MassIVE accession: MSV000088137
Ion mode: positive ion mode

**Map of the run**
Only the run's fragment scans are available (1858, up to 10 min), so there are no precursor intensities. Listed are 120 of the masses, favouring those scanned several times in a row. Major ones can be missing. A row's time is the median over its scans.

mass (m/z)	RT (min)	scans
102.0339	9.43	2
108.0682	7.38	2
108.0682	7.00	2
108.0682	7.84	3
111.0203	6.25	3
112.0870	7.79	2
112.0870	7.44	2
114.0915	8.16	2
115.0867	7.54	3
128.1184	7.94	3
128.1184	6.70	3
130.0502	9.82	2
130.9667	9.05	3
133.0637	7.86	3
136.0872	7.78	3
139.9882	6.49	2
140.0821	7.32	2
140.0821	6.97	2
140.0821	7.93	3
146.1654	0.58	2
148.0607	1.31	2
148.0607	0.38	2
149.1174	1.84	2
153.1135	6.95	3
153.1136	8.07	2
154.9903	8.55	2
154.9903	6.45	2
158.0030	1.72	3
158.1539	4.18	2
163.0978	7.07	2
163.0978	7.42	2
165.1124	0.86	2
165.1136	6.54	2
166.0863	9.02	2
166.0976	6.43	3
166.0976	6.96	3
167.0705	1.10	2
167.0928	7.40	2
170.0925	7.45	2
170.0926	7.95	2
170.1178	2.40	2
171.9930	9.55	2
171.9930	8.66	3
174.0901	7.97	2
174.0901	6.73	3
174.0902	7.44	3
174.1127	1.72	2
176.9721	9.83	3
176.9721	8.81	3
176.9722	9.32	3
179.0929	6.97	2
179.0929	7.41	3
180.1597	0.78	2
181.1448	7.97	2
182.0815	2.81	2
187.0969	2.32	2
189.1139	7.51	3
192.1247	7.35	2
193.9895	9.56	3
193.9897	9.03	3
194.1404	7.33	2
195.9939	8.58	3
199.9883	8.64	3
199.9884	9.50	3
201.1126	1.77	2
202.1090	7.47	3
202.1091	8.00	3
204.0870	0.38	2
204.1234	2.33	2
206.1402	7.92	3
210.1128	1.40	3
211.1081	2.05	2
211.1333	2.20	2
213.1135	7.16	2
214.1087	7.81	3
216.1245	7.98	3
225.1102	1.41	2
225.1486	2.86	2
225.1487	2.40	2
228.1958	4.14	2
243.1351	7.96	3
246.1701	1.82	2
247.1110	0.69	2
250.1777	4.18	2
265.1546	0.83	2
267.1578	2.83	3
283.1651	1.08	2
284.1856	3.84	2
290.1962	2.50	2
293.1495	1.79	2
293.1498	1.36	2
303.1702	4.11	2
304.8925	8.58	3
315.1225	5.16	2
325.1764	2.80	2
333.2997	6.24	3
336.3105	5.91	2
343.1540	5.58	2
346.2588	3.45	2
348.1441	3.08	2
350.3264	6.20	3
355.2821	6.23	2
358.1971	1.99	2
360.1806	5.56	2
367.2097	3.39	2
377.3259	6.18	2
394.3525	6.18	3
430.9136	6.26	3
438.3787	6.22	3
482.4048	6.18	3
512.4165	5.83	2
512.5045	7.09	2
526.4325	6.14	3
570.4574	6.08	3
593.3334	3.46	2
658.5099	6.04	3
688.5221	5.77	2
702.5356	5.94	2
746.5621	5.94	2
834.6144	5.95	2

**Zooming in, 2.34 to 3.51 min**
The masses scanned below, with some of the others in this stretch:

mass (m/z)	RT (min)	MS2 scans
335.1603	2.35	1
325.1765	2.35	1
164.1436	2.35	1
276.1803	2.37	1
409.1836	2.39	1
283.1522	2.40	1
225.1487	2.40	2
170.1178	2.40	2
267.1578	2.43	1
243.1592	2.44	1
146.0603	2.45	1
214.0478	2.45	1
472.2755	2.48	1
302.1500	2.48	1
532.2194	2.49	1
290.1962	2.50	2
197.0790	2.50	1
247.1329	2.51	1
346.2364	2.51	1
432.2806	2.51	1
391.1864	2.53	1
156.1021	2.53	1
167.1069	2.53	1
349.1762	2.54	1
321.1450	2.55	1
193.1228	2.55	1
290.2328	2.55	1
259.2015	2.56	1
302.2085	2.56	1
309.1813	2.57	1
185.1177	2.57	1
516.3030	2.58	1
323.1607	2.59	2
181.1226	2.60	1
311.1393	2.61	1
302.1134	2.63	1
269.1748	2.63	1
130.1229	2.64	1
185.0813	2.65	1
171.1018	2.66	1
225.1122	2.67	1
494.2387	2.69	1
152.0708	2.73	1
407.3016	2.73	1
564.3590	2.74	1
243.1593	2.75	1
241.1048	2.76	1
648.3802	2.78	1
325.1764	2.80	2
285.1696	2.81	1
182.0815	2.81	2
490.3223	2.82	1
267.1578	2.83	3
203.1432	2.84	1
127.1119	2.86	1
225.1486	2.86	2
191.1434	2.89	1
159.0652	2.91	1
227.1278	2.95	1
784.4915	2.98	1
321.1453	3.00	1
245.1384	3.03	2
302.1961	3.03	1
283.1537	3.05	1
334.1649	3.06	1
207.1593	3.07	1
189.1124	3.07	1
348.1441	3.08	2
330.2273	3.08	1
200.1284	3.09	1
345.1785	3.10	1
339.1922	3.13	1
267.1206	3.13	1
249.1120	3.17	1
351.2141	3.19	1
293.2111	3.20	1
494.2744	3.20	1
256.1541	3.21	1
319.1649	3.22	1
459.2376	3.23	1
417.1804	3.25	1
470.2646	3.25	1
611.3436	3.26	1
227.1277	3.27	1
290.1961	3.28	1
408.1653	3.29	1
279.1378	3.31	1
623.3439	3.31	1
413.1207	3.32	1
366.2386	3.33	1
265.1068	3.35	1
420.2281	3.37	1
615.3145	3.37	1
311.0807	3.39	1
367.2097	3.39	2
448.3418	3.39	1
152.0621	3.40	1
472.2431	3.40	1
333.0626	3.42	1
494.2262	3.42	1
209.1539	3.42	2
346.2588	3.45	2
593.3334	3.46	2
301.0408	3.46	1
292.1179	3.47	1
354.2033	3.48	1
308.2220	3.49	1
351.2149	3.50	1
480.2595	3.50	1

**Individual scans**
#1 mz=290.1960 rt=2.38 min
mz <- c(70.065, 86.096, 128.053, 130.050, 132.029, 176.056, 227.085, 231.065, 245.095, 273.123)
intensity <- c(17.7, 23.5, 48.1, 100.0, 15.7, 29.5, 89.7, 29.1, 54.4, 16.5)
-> Ion formula probably C14H28NO5+.

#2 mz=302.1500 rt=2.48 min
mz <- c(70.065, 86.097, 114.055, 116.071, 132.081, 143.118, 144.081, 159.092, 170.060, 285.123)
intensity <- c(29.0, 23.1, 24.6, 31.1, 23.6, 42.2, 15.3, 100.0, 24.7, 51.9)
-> [M+H]+ of C16H19N3O3; probably trp-pro, NC(Cc1c[nH]c2ccccc12)C(=O)N1CCCC1C(=O)O or a near isomer. (p = 0.80). Class: Carboxylic acids and derivatives.
Fragment ions: 70.065 C4H8N+; 86.097 C5H12N+; 114.055 C5H8NO2+; 116.071 C5H10NO2+; 132.081 C9H10N+; 143.118 C7H15N2O+; 144.081 C10H10N+; 159.092 C10H11N2+; 170.060 C11H8NO+; 285.123 C16H17N2O3+ (loss of NH3)

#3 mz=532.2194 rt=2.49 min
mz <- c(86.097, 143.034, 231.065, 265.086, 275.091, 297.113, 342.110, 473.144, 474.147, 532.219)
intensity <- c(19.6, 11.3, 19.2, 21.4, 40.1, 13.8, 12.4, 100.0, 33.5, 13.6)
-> Ion formula probably C27H34NO10+. This scan alone may not settle the call. (p = 0.61).
Fragment ions: 86.097 C5H12N+; 143.034 C6H7O4+; 231.065 C13H11O4+; 265.086 C17H13O3+; 275.091 C15H15O5+; 297.113 C18H17O4+; 342.110 C19H18O6+•; 473.144 C24H25O10+ (loss of C3H9N); 532.219 C27H34NO10+ (precursor)

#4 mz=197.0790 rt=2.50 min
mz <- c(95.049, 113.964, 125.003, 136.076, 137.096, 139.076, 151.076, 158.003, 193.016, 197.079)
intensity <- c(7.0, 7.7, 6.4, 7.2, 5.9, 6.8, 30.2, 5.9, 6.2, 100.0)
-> Ion formula probably C8H14NaO4+. This scan alone may not settle the call.

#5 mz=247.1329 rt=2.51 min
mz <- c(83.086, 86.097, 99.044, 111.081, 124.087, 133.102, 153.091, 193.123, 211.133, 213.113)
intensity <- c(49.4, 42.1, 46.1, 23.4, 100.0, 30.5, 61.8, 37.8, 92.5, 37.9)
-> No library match. No formula scored well. Low-mass fragments fit 133.102 C10H13+, 124.087 C6H10N3+, 111.081 C7H11O+, 99.044 C5H7O2+, 86.097 C5H12N+, 83.086 C6H11+. Commonly read as 86.097 (leucine or isoleucine immonium), though other structures fit.

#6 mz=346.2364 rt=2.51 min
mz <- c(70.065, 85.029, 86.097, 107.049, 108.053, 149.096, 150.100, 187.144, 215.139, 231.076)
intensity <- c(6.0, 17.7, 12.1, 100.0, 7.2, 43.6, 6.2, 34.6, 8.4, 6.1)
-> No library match. No formula scored well. Low-mass fragments fit 149.096 C10H13O+, 107.049 C7H7O+, 86.097 C5H12N+, 85.029 C4H5O2+, 70.065 C4H8N+.

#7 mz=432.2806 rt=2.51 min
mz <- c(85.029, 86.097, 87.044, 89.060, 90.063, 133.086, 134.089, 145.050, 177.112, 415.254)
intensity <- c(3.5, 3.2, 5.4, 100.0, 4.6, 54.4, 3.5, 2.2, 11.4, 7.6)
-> [M+NH4]+ of C18H38O10, probably Nonaethylene glycol, OCCOCCOCCOCCOCCOCCOCCOCCOCCO. (p = 0.87). Class: Organooxygen compounds.
Possible structures for C18H38O10 [M+NH4]+ (probability): Nonaethylene glycol, OCCOCCOCCOCCOCCOCCOCCOCCOCCO, p=0.87; something else, p=0.13
Fragment ions: 87.044 C4H7O2+; 89.060 C4H9O2+; 133.086 C6H13O3+; 177.112 C8H17O4+; 415.254 C18H39O10+ (loss of NH3)

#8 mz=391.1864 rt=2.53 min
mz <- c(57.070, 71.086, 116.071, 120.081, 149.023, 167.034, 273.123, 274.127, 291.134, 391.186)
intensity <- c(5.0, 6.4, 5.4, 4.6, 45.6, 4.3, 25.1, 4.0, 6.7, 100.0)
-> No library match. Tentative formulas, best first: C20H27N2O6+, score 0.67. Under C20H27N2O6+: assigned ions: 291.134 C15H19N2O4+, 273.123 C15H17N2O3+, 167.034 C8H7O4+, 149.023 C8H5O3+, 120.081 C8H10N+, 116.071 C5H10NO2+, 71.086 C5H11+, 57.070 C4H9+.

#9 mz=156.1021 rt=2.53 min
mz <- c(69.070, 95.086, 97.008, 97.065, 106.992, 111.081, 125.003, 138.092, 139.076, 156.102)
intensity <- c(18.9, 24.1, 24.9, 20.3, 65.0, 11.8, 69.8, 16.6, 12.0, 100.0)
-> Ion C8H14NO2+, likely [M+H]+ of C8H13NO2; structure open.

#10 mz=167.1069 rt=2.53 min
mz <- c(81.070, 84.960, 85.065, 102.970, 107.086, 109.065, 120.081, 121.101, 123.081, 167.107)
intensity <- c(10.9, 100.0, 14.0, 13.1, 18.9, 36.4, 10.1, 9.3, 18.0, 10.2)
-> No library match. No formula scored well. Losses from the precursor: C2H4O2 to 107.086. Low-mass fragments fit 123.081 C8H11O+, 121.101 C9H13+, 120.081 C8H10N+, 109.065 C7H9O+, 107.086 C8H11+, 85.065 C5H9O+, 81.070 C6H9+.

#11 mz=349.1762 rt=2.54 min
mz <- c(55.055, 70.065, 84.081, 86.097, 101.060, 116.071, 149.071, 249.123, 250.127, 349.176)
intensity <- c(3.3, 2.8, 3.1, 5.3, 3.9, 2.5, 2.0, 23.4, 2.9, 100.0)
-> Ion formula probably C18H25N2O5+. This scan alone may not settle the call. (p = 0.78).
Fragment ions: 55.055 C4H7+; 70.065 C4H8N+; 84.081 C5H10N+; 86.097 C5H12N+; 101.060 C5H9O2+; 116.071 C5H10NO2+; 149.071 C8H9N2O+; 249.123 C13H17N2O3+; 349.176 C18H25N2O5+ (precursor)

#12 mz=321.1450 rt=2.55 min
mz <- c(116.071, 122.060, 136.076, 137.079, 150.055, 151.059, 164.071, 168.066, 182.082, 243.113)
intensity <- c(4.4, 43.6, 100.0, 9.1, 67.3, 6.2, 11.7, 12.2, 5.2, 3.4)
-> Ion formula probably C16H21N2O5+. This spectrum alone may not be enough to confirm it. (p = 0.71).
Fragment ions: 116.071 C5H10NO2+; 122.060 C7H8NO+; 136.076 C8H10NO+; 150.055 C8H8NO2+; 164.071 C9H10NO2+; 168.066 C8H10NO3+; 182.082 C9H12NO3+

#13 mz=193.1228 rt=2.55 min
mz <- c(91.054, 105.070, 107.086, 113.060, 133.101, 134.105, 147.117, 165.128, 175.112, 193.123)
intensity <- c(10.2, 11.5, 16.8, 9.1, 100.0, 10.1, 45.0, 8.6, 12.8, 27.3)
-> [M+H-H2O]+ of C12H18O3; probably Jasmonic acid, CCC=CCC1C(=O)CCC1CC(=O)O or a near isomer. (p = 0.79).
Possible structures for C12H18O3 [M+H-H2O]+ (probability): Jasmonic acid, CCC=CCC1C(=O)CCC1CC(=O)O, p=0.37; something else, p=0.63
Fragment ions: 91.054 C7H7+; 105.070 C8H9+ (loss of C4H8O2); 107.086 C8H11+ (loss of C4H6O2); 113.060 C6H9O2+ (loss of C6H8); 133.101 C10H13+ (loss of C2H4O2); 147.117 C11H15+ (loss of CH2O2); 165.128 C11H17O+ (loss of CO); 175.112 C12H15O+ (loss of H2O); 193.123 C12H17O2+ (precursor)

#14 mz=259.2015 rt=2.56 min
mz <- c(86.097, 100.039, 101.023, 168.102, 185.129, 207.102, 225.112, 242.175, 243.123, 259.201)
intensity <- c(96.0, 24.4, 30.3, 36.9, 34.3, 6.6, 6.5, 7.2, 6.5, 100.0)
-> Ion C13H27N2O3+, likely [M+H]+ of C13H26N2O3; structure open. (p = 0.82).
Fragment ions: 86.097 C5H12N+; 100.039 C4H6NO2+; 101.023 C4H5O3+; 185.129 C9H17N2O2+ (loss of C4H10O); 242.175 C13H24NO3+ (loss of NH3); 259.201 C13H27N2O3+ (precursor)

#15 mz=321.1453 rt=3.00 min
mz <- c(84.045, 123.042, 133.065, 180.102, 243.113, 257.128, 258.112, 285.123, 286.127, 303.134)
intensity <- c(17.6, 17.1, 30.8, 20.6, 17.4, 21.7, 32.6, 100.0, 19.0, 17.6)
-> Ion formula probably C16H21N2O5+. This scan alone may not settle the call. (p = 0.69).
Fragment ions: 84.045 C4H6NO+; 133.065 C9H9O+; 180.102 C10H14NO2+; 243.113 C14H15N2O2+ (loss of C2H6O3); 257.128 C15H17N2O2+ (loss of CH2O2 + H2O); 258.112 C15H16NO3+ (loss of CH5NO2); 285.123 C16H17N2O3+ (loss of 2 H2O); 303.134 C16H19N2O4+ (loss of H2O)

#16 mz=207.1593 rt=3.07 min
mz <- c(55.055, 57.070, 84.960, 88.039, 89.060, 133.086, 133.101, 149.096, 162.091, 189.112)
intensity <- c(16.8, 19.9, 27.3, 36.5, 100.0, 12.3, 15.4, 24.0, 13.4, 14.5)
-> [M+H]+ of C10H22O4; probably Triethylene glycol monobutyl ether, CCCCOCCOCCOCCO or a near isomer. (p = 0.78). Class: Organooxygen compounds.
Possible structures for C10H22O4 [M+H]+ (probability): Triethylene glycol monobutyl ether, CCCCOCCOCCOCCO, p=0.48; something else, p=0.52
Fragment ions: 55.055 C4H7+; 57.070 C4H9+; 89.060 C4H9O2+; 133.086 C6H13O3+ (loss of C4H10O)

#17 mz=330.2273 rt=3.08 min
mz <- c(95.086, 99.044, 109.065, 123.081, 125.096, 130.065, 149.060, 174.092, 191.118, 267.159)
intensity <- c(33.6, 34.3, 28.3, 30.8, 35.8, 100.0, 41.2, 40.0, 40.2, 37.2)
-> Ion formula probably C17H32NO5+. This scan alone may not settle the call. (p = 0.82).
Possible structures for C17H28O5 [M+NH4]+ (probability): Arteether, CCOC1OC2OC3(C)CCC4C(C)CCC(C1C)C24OO3, p=0.17; something else, p=0.83
Fragment ions: 95.086 C7H11+; 99.044 C5H7O2+; 109.065 C7H9O+; 123.081 C8H11O+; 125.096 C8H13O+; 130.065 C9H8N+; 149.060 C9H9O2+; 174.092 C11H12NO+; 267.159 C15H23O4+

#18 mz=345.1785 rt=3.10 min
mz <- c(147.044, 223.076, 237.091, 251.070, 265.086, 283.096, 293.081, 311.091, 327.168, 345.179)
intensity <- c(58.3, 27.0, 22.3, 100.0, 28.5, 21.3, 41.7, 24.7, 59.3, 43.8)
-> Ion formula probably C17H26N2NaO4+. Some main peaks are unassigned, so the spectrum may be mixed.

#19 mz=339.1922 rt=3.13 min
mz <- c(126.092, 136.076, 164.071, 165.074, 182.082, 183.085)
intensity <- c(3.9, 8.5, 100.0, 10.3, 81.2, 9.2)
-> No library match. Tentative formulas, best first: C17H27N2O5+, score 0.26. Low-mass fragments fit 136.076 C8H10NO+.

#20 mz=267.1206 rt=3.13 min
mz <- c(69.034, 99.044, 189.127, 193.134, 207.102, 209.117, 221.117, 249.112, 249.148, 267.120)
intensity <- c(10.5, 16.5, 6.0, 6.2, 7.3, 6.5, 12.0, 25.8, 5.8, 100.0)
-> Ion formula probably C12H20NaO5+. (p = 0.63).
Fragment ions: 69.034 C4H5O+; 99.044 C5H7O2+; 207.102 C12H15O3+; 209.117 C12H17O3+; 267.120 C12H20NaO5+ (precursor)

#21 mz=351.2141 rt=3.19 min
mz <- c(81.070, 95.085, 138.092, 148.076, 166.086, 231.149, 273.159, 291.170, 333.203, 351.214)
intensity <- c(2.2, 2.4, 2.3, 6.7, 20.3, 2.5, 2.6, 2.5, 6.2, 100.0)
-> Ion formula probably C18H32NaO5+. This scan alone may not settle the call.

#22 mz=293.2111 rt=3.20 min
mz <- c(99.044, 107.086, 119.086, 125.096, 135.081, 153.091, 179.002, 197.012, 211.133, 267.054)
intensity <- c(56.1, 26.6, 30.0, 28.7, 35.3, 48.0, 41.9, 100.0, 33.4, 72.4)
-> Ion formula probably C18H29O3+. (p = 0.63).
Fragment ions: 99.044 C5H7O2+; 107.086 C8H11+; 119.086 C9H11+; 125.096 C8H13O+; 135.081 C9H11O+; 153.091 C9H13O2+; 211.133 C12H19O3+ (loss of C6H10)

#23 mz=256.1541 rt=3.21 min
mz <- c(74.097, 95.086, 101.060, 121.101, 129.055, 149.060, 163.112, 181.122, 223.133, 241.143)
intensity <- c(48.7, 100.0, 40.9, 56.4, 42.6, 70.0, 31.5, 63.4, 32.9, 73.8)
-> Ion formula probably C13H22NO4+. (p = 0.84). Class: Benzene and substituted derivatives.
Fragment ions: 95.086 C7H11+; 101.060 C5H9O2+; 121.101 C9H13+; 129.055 C6H9O3+; 163.112 C11H15O+ (loss of C2H7NO3); 181.122 C11H17O2+ (loss of C2H5NO2)

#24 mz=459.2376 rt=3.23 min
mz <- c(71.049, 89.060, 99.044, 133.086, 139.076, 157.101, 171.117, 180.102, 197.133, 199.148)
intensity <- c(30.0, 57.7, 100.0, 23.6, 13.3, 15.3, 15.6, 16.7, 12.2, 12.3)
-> Ion formula probably C26H35O7+. (p = 0.77).
Fragment ions: 71.049 C4H7O+; 99.044 C5H7O2+; 139.076 C8H11O2+; 157.101 C12H13+; 171.117 C13H15+; 197.133 C15H17+; 199.148 C15H19+

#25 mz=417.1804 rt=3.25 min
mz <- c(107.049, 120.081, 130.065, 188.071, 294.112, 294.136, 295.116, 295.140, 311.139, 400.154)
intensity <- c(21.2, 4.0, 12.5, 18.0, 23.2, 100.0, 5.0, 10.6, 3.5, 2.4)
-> Ion formula probably C25H25N2O4+. (p = 0.68).
Fragment ions: 107.049 C7H7O+; 130.065 C9H8N+; 188.071 C11H10NO2+; 294.112 C18H16NO3+; 294.136 C18H18N2O2+•

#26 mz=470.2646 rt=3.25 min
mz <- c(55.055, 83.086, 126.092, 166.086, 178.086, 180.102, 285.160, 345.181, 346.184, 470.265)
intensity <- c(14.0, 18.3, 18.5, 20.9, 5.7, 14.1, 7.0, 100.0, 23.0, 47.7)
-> Ion formula probably C26H36N3O5+. Possibly formed in the source. (p = 0.80).
Fragment ions: 55.055 C4H7+; 83.086 C6H11+; 126.092 C7H12NO+; 166.086 C9H12NO2+; 178.086 C10H12NO2+; 180.102 C10H14NO2+; 285.160 C17H21N2O2+; 345.181 C19H25N2O4+; 470.265 C26H36N3O5+ (precursor)

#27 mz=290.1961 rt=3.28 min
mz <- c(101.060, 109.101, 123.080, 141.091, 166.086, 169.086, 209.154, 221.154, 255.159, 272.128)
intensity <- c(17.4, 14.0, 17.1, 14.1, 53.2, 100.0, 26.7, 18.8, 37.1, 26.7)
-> Ion C14H28NO5+, likely [M+NH4]+ of C14H24O5; structure open.

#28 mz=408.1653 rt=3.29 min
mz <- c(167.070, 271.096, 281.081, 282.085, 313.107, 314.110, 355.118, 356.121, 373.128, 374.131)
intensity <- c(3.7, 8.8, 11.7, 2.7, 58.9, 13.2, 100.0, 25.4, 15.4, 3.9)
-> Tentatively COc1cc(CCC(=O)O)cc(-c2cc(CCC(=O)O)cc(OC)c2O)c1O (C20H22O8, [M+NH4]+). (p = 0.64). Class: Phenylpropanoic acids.
Possible structures for C20H22O8 [M+NH4]+ (probability): COc1cc(CCC(=O)O)cc(-c2cc(CCC(=O)O)cc(OC)c2O)c1O, p=0.64; something else, p=0.36
Fragment ions: 271.096 C16H15O4+; 281.081 C17H13O4+; 313.107 C18H17O5+; 355.118 C20H19O6+ (loss of 2 H2O + NH3); 373.128 C20H21O7+ (loss of H2O + NH3)

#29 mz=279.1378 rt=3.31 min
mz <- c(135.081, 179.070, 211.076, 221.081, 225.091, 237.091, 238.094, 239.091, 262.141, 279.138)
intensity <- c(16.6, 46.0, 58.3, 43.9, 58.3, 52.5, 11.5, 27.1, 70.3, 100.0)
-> Ion formula C19H19O2+; adduct and structure open. (p = 0.97).
Fragment ions: 135.081 C9H11O+; 211.076 C14H11O2+ (loss of C5H8); 225.091 C15H13O2+ (loss of C4H6); 237.091 C16H13O2+ (loss of C3H6); 279.138 C19H19O2+ (precursor)

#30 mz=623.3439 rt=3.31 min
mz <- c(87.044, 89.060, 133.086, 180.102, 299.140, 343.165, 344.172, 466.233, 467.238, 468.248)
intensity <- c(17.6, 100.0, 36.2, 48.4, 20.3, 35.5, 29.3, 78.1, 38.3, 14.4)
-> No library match. No formula scored well. Low-mass fragments fit 133.086 C6H13O3+, 89.060 C4H9O2+, 87.044 C4H7O2+. Commonly read as 133.086 (polyethylene glycol unit), 89.060 (polyethylene glycol unit), though other structures fit.

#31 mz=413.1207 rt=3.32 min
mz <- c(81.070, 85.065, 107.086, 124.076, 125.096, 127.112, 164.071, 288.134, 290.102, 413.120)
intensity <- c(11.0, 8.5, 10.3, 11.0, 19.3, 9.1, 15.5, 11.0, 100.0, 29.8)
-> Comes out with scan 28, and the two masses fit one molecule, C20H22O8, as [M+NH4]+ there and [M+Na]+ here. So this ion is probably C20H22NaO8+.

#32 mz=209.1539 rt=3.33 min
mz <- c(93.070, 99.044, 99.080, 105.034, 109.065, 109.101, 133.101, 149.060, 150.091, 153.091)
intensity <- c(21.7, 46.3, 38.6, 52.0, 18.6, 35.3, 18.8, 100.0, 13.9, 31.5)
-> Ion C13H21O2+, likely [M+H]+ of C13H20O2; structure open. (p = 0.88).
Fragment ions: 93.070 C7H9+; 99.044 C5H7O2+; 99.080 C6H11O+; 105.034 C7H5O+; 109.065 C7H9O+; 109.101 C8H13+; 133.101 C10H13+ (loss of C3H8O2); 153.091 C9H13O2+ (loss of C4H8)

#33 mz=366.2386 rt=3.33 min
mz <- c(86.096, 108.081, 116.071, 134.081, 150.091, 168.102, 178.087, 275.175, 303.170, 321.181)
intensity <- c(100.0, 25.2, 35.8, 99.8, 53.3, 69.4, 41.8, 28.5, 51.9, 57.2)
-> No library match. Tentative formulas, best first: C19H32N3O4+, score 0.68. The first would be C19H31N3O4 as [M+H]+. Under C19H32N3O4+: peaks explained: 321.181 C17H25N2O4+, 303.170 C17H23N2O3+, 275.175 C16H23N2O2+, 178.087 C10H12NO2+, 168.102 C9H14NO2+, 150.091 C9H12NO+, 134.081 C5H12NO3+, 116.071 C5H10NO2+, 108.081 C7H10N+, 86.096 C5H12N+. Losses from the precursor: C2H7N to 321.181, C3H9NO2 to 275.175.

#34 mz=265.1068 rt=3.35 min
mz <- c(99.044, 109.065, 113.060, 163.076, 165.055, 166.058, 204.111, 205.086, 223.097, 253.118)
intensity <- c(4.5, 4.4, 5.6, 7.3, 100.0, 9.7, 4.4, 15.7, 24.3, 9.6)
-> Ion C14H17O5+, likely [M+H]+ of C14H16O5; structure open. (p = 0.71).
Fragment ions: 99.044 C5H7O2+; 109.065 C7H9O+; 113.060 C6H9O2+; 163.076 C10H11O2+; 165.055 C9H9O3+; 205.086 C12H13O3+ (loss of C2H4O2); 223.097 C12H15O4+ (loss of C2H2O)

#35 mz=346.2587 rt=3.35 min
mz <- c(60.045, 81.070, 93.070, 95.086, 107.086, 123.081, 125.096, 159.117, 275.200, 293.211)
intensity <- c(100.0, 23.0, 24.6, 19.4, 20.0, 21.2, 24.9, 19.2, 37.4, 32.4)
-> Ion formula probably C18H36NO5+. (p = 0.59).
Fragment ions: 60.045 C2H6NO+; 81.070 C6H9+; 93.070 C7H9+; 95.086 C7H11+; 107.086 C8H11+; 123.081 C8H11O+; 125.096 C8H13O+; 159.117 C12H15+; 275.200 C18H27O2+; 293.211 C18H29O3+ (loss of 2 H2O + NH3)

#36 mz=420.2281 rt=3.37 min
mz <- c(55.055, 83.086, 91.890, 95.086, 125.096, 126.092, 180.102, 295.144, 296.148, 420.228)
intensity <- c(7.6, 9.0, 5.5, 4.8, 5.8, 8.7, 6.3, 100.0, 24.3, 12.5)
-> Ion formula probably C25H30N3O3+. (p = 0.71).
Fragment ions: 55.055 C4H7+; 83.086 C6H11+; 95.086 C7H11+; 125.096 C8H13O+; 126.092 C7H12NO+; 180.102 C10H14NO2+; 295.144 C18H19N2O2+; 420.228 C25H30N3O3+ (precursor)

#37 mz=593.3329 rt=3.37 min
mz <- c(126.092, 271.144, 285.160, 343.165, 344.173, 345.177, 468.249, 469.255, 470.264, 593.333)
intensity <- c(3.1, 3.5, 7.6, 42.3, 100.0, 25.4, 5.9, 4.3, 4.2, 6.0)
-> Ion C33H45N4O6+, likely [M+H]+ of C33H44N4O6; structure open. (p = 0.73). Class: Tetrapyrroles and derivatives.
Possible structures for C33H44N4O6 [M+H]+ (probability): CCC1=C(C)C(Cc2[nH]c(C=C3N=C(CC4NC(=O)C(C)C4CC)C(C)=C3CCC(=O)O)c(CCC(=O)O)c2C)NC1=O (in silico), p=0.16; something else, p=0.84
Fragment ions: 285.160 C17H21N2O2+; 343.165 C19H23N2O4+; 344.173 C19H24N2O4+•; 468.249 C26H34N3O5+; 470.264 C26H36N3O5+; 593.333 C33H45N4O6+ (precursor)

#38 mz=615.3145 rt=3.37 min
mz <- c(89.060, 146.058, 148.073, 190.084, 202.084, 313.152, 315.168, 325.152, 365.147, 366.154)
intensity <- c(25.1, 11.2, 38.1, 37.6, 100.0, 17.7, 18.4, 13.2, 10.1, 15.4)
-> Tentatively Urobilinogen, CCC1=C(C)C(Cc2[nH]c(Cc3[nH]c(CC4NC(=O)C(C)=C4CC)c(C)c3CCC(=O)O)c(CCC(=O)O)c2C)NC1=O (C33H44N4O6, [M+Na]+). (p = 0.62). Class: Tetrapyrroles and derivatives.
Possible structures for C33H44N4O6 [M+Na]+ (probability): Urobilinogen, CCC1=C(C)C(Cc2[nH]c(Cc3[nH]c(CC4NC(=O)C(C)=C4CC)c(C)c3CCC(=O)O)c(CCC(=O)O)c2C)NC1=O, p=0.62; CCC1=C(C)C(Cc2[nH]c(Cc3[nH]c(CC4NC(=O)C(CC)=C4C)c(C)c3CCC(=O)O)c(CCC(=O)O)c2C)NC1=O, p=0.04; something else, p=0.34
Fragment ions: 146.058 C7H9NNaO+; 148.073 C7H11NNaO+; 190.084 C9H13NNaO2+; 202.084 C10H13NNaO2+

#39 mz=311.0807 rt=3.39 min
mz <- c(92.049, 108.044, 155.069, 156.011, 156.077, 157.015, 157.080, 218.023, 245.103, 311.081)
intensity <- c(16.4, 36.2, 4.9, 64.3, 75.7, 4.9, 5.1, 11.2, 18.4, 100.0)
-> Putatively Sulfadimethoxine (C12H14N4O4S, [M+H]+): COc1cc(NS(=O)(=O)c2ccc(N)cc2)nc(OC)n1 Ambiguous: Sulfadoxine (COc1ncnc(NS(=O)(=O)c2ccc(N)cc2)c1OC) fits too. Class: Benzenoids > Benzene and substituted derivatives.
Fragment ions: 92.049 C6H6N+; 108.044 C6H6NO+; 156.011 C6H6NO2S+; 156.077 C6H10N3O2+; 218.023 C6H8N3O4S+ (loss of C6H7N); 245.103 C12H13N4O2+ (loss of H2O2S); 311.081 C12H15N4O4S+ (precursor)

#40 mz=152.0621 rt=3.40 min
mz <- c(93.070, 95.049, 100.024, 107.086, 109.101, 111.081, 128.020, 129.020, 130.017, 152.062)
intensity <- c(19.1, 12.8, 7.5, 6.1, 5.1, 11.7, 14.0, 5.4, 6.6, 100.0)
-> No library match. No formula scored well.

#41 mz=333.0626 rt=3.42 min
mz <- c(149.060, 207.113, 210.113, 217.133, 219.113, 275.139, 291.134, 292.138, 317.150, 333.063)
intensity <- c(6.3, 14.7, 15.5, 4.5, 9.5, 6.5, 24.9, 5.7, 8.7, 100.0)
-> Elutes with scan 39, and the two masses fit one molecule, C12H14N4O4S, as [M+H]+ there and [M+Na]+ here. So this ion is probably C12H14N4NaO4S+.

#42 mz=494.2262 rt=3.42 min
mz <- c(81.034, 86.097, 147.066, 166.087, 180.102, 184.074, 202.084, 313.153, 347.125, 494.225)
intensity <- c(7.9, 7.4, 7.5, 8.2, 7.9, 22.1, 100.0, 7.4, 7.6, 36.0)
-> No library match. Tentative formulas, best first: C25H33N3NaO6+, score 0.10. Low-mass fragments fit 166.087 C9H12NO2+, 86.097 C5H12N+, 81.034 C5H5O+.

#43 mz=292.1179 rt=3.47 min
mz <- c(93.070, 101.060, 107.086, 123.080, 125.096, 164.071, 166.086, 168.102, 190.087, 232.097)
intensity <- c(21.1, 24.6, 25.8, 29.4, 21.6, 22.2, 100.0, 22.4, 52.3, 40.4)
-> Ion formula probably C15H18NO5+. (p = 0.74).
Fragment ions: 93.070 C7H9+; 101.060 C5H9O2+; 107.086 C8H11+; 123.080 C8H11O+; 125.096 C8H13O+; 164.071 C9H10NO2+; 166.086 C9H12NO2+; 168.102 C9H14NO2+; 190.087 C11H12NO2+; 232.097 C13H14NO3+ (loss of C2H4O2)

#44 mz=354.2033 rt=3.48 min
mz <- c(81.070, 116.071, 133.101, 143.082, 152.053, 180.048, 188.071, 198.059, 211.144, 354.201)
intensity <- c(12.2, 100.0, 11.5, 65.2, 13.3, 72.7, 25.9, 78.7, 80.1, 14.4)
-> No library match. No formula scored well. Low-mass fragments fit 143.082 C6H11N2O2+, 133.101 C10H13+, 116.071 C5H10NO2+, 81.070 C6H9+.

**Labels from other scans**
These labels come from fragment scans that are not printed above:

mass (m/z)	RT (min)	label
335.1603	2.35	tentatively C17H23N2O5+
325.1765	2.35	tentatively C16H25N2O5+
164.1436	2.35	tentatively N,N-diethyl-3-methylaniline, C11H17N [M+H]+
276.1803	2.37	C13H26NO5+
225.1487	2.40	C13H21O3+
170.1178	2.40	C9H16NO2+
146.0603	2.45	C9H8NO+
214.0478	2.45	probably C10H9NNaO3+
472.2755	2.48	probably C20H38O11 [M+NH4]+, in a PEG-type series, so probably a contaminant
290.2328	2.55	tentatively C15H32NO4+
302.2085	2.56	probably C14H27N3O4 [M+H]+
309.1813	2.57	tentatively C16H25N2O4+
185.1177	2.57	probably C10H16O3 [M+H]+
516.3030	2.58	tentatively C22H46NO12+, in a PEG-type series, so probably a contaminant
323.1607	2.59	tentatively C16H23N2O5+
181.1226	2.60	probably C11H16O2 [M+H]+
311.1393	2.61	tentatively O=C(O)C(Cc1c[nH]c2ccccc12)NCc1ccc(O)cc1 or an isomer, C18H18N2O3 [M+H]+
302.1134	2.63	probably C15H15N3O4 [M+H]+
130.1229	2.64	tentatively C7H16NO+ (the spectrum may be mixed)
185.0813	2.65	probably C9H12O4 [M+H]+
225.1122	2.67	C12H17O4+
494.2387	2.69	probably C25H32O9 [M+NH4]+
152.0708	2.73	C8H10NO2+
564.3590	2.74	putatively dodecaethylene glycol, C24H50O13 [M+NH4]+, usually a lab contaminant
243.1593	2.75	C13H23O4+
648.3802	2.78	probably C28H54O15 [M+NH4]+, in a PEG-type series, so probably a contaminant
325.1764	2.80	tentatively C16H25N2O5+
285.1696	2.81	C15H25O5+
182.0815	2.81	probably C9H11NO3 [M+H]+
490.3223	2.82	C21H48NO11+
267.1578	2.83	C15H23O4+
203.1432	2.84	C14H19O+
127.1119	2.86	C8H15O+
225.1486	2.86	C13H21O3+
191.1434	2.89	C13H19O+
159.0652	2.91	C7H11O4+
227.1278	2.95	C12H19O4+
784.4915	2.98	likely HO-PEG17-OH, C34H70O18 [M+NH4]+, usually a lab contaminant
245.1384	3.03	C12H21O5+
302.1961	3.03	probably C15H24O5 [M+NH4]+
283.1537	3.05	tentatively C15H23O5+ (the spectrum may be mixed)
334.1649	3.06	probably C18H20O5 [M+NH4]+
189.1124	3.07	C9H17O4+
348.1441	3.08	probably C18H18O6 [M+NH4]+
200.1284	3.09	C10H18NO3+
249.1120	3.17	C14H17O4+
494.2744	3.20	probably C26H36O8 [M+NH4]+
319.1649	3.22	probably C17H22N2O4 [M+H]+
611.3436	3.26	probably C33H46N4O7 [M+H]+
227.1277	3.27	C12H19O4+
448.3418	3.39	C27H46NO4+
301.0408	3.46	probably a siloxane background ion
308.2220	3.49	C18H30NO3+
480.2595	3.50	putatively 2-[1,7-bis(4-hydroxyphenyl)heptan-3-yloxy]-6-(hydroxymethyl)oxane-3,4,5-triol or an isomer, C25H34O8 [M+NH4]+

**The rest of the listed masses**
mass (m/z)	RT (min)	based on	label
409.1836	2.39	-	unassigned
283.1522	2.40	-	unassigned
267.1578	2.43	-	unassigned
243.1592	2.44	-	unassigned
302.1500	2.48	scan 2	likely trp-pro or an isomer, C16H19N3O3 [M+H]+
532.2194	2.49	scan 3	tentatively C27H34NO10+
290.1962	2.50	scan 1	tentatively C14H28NO5+
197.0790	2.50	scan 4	tentatively C8H14NaO4+
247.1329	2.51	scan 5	unassigned
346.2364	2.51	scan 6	unassigned
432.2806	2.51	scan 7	likely Nonaethylene glycol, C18H38O10 [M+NH4]+, usually a lab contaminant
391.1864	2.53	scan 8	unassigned
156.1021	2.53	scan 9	probably C8H13NO2 [M+H]+
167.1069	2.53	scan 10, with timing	probably [M+H-H2O]+ of the molecule that gives 185.1177 (C10H16O3)
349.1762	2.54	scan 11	tentatively C18H25N2O5+
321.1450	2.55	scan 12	tentatively C16H21N2O5+
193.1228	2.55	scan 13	likely Jasmonic acid or an isomer, C12H18O3 [M+H-H2O]+
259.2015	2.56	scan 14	probably C13H26N2O3 [M+H]+
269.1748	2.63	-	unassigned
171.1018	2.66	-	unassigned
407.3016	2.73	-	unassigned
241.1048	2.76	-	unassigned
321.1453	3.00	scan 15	tentatively C16H21N2O5+
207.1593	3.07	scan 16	likely Triethylene glycol monobutyl ether or an isomer, C10H22O4 [M+H]+, usually a lab contaminant
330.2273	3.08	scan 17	tentatively C17H32NO5+
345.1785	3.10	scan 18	tentatively C17H26N2NaO4+ (the spectrum may be mixed)
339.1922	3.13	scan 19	unassigned
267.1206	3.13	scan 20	tentatively C12H20NaO5+
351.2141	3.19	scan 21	tentatively C18H32NaO5+
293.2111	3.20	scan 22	tentatively C18H29O3+
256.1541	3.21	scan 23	tentatively C13H22NO4+
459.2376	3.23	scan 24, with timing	probably [M+H-H2O]+ of the molecule that gives 494.2744 (C26H36O8)
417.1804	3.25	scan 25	tentatively C25H25N2O4+
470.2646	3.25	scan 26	tentatively C26H36N3O5+
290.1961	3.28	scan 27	probably C14H24O5 [M+NH4]+
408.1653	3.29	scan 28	tentatively COc1cc(CCC(=O)O)cc(-c2cc(CCC(=O)O)cc(OC)c2O)c1O, C20H22O8 [M+NH4]+
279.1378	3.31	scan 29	C19H19O2+
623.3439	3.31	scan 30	unassigned
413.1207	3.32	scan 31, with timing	probably [M+Na]+ of the molecule that gives 408.1653 (C20H22O8)
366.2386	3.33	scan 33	unassigned
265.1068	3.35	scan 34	probably C14H16O5 [M+H]+
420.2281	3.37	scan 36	tentatively C25H30N3O3+
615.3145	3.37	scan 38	tentatively Urobilinogen, C33H44N4O6 [M+Na]+
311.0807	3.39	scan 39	putatively Sulfadimethoxine or an isomer, C12H14N4O4S [M+H]+, often an added standard
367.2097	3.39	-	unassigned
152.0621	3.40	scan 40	unassigned
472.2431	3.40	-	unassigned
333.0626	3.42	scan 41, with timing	probably [M+Na]+ of the molecule that gives 311.0807 (putatively Sulfadimethoxine or an isomer), often an added standard
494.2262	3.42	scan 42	unassigned
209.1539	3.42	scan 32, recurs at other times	probably C13H20O2 [M+H]+ (perhaps background, or a peak's tail)
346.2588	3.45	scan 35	tentatively C18H36NO5+
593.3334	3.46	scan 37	probably C33H44N4O6 [M+H]+
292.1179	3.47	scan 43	tentatively C15H18NO5+
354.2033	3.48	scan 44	unassigned
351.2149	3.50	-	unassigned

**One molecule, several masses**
- At 2.57 min, 2 masses probably come from one molecule, C10H16O3: 185.1177 [M+H]+ and 167.1069 [M+H-H2O]+.
- At 3.20 min, 2 masses probably come from one molecule, C26H36O8: 494.2744 [M+NH4]+ and 459.2376 [M+H-H2O]+.
- At 3.29 min, 2 masses probably come from one molecule, tentatively COc1cc(CCC(=O)O)cc(-c2cc(CCC(=O)O)cc(OC)c2O)c1O (C20H22O8): 408.1653 [M+NH4]+ and 413.1207 [M+Na]+.
- At 3.39 min, 2 masses probably come from one molecule, putatively Sulfadimethoxine or an isomer (C12H14N4O4S), often an added standard: 311.0807 [M+H]+ and 333.0626 [M+Na]+.